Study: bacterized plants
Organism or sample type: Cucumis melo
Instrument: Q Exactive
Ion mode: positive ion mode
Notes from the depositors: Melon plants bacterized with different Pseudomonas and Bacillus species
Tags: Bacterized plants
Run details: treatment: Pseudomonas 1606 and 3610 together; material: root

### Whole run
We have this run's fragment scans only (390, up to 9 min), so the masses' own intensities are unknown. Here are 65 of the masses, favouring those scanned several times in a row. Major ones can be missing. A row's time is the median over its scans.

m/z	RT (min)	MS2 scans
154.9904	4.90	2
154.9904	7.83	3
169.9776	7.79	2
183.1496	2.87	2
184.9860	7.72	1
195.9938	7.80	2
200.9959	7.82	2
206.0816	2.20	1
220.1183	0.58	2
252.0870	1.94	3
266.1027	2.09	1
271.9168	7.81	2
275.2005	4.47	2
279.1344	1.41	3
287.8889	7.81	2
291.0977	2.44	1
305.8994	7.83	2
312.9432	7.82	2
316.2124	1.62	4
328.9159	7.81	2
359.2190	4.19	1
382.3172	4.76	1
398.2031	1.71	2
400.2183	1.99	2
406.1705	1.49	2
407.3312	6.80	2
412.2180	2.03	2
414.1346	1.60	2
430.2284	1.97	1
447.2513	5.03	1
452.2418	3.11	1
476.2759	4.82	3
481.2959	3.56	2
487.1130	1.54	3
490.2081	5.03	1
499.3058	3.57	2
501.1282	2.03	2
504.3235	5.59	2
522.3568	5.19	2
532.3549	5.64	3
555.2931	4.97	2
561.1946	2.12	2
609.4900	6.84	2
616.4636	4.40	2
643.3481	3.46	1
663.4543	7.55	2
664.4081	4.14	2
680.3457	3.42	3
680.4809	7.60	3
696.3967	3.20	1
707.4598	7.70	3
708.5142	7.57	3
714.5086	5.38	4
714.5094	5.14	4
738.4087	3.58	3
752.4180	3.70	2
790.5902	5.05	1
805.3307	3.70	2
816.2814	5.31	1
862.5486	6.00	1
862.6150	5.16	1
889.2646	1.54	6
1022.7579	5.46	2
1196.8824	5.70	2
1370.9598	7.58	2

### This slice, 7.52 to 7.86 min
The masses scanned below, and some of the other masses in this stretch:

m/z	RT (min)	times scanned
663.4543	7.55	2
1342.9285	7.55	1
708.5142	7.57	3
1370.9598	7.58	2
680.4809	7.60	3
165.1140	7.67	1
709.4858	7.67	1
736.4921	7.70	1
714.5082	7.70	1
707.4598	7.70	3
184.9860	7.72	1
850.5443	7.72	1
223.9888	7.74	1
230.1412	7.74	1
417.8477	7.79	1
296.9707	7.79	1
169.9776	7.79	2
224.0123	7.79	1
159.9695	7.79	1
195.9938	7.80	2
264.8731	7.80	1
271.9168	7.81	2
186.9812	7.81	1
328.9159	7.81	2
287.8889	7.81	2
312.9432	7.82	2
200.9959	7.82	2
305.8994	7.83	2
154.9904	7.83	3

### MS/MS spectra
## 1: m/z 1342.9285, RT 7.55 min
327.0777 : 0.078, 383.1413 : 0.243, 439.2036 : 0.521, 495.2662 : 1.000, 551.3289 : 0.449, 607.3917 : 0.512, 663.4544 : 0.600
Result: Tentatively Tris(2,4-di-tert-butylphenyl)phosphate, CC(C)(C)c1ccc(OP(=O)(Oc2ccc(C(C)(C)C)cc2C(C)(C)C)Oc2ccc(C(C)(C)C)cc2C(C)(C)C)c(C(C)(C)C)c1 (C42H63O4P, [2M+NH4]+). This ion alone may not settle the call. (p = 0.63).
Peaks: 327.0777 C18H16O4P+; 383.1413 C22H24O4P+; 439.2036 C26H32O4P+

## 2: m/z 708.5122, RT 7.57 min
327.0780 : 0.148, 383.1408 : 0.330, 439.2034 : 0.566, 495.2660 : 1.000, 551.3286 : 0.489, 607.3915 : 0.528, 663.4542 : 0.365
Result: Mass differences fit C2H7N to 663.4542. Tentative formulas, best first: C44H71NO4P+ 0.11. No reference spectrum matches.

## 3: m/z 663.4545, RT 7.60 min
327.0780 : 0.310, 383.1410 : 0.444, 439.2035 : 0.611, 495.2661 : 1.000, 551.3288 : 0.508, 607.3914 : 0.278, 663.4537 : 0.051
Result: Appears at about the same time as scan 1, and together they fit one molecule, C42H63O4P, as [2M+NH4]+ there and [M+H]+ here. From this scan alone: Mass differences fit C4H8 to 607.3914. Tentative formulas, best first: C42H64O4P+ 0.60. If right, neutral C42H63O4P, [M+H]+. Under C42H64O4P+: fragment formulas: 607.3914 C38H56O4P+, 551.3288 C34H48O4P+, 495.2661 C30H40O4P+, 439.2035 C26H32O4P+, 383.1410 C22H24O4P+, 327.0780 C18H16O4P+. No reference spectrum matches.

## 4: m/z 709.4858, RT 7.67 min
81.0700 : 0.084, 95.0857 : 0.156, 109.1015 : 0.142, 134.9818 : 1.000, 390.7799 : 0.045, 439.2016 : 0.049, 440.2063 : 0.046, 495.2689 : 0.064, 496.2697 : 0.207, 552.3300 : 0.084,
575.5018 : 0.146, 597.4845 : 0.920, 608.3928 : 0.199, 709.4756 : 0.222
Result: Fragments with one fitting formula: 109.1015 C8H13+, 95.0857 C7H11+, 81.0700 C6H9+. No formula scored well. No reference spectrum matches.

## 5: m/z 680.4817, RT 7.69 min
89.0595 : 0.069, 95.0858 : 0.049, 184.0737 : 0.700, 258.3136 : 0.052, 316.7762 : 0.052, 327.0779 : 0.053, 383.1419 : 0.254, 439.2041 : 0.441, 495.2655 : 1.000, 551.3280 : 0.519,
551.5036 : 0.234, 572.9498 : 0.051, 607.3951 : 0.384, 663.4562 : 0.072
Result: Comes out with scan 1, and the two masses fit one molecule, C42H63O4P, as [2M+NH4]+ there and [M+NH4]+ here. The ion is then C42H67NO4P+.
Peaks: 95.0858 C7H11+; 184.0737 C5H15NO4P+; 327.0779 C18H16O4P+; 383.1419 C22H24O4P+; 439.2041 C26H32O4P+; 495.2655 C30H40O4P+; 551.3280 C34H48O4P+; 663.4562 C42H64O4P+ loss of NH3

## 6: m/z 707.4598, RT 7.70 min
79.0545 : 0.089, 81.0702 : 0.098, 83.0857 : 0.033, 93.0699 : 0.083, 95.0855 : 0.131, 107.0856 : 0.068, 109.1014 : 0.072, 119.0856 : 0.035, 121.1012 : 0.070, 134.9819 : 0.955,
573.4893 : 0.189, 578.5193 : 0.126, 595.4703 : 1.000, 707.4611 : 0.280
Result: C38H69NaO8P+; most likely C38H69O8P as [M+Na]+. No structure assigned. (p = 0.94).
Peaks: 79.0545 C6H7+; 81.0702 C6H9+; 93.0699 C7H9+; 95.0855 C7H11+; 107.0856 C8H11+; 109.1014 C8H13+; 121.1012 C9H13+; 134.9819 CH5NaO4P+; 573.4893 C37H65O4+; 707.4611 precursor

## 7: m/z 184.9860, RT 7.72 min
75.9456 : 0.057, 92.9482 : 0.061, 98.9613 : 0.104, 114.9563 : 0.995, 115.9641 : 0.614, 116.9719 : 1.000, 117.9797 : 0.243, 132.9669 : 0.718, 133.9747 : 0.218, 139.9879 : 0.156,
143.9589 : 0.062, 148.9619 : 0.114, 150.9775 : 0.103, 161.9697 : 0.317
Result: Reads as inorganic or metal-containing ion. (p = 0.80)

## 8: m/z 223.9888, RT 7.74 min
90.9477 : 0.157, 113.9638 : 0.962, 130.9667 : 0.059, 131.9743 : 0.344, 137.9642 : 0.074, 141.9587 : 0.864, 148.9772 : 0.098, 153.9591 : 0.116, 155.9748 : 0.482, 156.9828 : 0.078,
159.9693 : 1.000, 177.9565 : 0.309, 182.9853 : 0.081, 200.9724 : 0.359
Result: Reads as inorganic or metal-containing ion. (p = 0.80)

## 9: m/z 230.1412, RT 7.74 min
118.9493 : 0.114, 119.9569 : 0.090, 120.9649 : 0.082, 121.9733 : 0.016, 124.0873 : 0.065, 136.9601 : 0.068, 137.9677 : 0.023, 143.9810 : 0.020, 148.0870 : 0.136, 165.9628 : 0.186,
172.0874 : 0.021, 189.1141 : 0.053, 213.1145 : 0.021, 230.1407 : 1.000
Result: Tentative composition C12H16N5+. This scan alone may not settle the call.

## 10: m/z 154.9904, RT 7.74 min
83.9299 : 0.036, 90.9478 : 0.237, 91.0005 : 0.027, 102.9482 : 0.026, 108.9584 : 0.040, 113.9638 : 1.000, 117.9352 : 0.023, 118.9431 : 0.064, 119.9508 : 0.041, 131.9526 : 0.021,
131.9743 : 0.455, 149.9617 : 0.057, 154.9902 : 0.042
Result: Reads as inorganic or metal-containing ion. (p = 0.80)

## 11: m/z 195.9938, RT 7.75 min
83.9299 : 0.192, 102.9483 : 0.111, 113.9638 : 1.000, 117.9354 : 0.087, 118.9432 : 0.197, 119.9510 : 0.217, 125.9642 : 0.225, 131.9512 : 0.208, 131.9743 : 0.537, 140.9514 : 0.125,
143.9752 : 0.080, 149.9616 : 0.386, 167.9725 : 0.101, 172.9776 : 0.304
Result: Reads as inorganic or metal-containing ion. (p = 0.80)

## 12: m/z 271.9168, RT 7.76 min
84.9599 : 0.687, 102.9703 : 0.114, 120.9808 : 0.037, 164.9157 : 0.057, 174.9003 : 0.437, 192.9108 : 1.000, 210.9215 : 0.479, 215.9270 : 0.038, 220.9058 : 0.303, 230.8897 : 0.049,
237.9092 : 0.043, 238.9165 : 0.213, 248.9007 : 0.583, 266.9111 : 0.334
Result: Reads as inorganic or metal-containing ion. (p = 0.80)

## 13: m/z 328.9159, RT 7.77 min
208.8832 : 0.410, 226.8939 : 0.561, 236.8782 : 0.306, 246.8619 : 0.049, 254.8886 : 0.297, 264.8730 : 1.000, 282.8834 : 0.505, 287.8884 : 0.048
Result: Reads as inorganic or metal-containing ion. (p = 0.80)

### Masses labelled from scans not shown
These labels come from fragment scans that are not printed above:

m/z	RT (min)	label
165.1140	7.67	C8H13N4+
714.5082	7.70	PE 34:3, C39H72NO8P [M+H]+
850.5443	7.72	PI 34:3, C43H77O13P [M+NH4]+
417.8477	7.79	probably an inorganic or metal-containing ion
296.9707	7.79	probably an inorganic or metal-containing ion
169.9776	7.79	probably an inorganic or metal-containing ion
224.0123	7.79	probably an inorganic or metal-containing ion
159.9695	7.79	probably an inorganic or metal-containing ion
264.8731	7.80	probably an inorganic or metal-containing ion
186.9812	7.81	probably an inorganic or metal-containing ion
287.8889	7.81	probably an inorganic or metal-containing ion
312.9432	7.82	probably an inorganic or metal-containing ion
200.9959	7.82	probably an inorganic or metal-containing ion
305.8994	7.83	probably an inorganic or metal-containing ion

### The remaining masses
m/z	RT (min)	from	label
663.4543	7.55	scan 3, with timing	probably [M+H]+ of the molecule that gives 1342.9285 (tentatively Tris(2,4-di-tert-butylphenyl)phosphate), usually a lab contaminant
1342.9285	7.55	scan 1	tentatively Tris(2,4-di-tert-butylphenyl)phosphate, C42H63O4P [2M+NH4]+, usually a lab contaminant
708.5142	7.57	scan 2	unknown
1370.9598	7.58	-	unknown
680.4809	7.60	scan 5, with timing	probably [M+NH4]+ of the molecule that gives 1342.9285 (tentatively Tris(2,4-di-tert-butylphenyl)phosphate), usually a lab contaminant
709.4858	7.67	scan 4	unknown
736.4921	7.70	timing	probably [M+Na]+ of the molecule that gives 714.5082 (PE 34:3)
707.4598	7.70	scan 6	probably C38H69O8P [M+Na]+
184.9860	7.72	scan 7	probably an inorganic or metal-containing ion
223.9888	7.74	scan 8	probably an inorganic or metal-containing ion
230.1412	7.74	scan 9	tentatively C12H16N5+
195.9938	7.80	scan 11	probably an inorganic or metal-containing ion
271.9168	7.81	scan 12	probably an inorganic or metal-containing ion
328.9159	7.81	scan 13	probably an inorganic or metal-containing ion
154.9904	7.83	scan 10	probably an inorganic or metal-containing ion

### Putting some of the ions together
- At 7.55 min, 3 masses probably come from one molecule, tentatively Tris(2,4-di-tert-butylphenyl)phosphate (C42H63O4P), usually a lab contaminant: 1342.9285 [2M+NH4]+, 663.4543 [M+H]+ and 680.4809 [M+NH4]+.
- At 7.70 min, 2 masses probably come from one molecule, PE 34:3 (C39H72NO8P): 714.5082 [M+H]+ and 736.4921 [M+Na]+.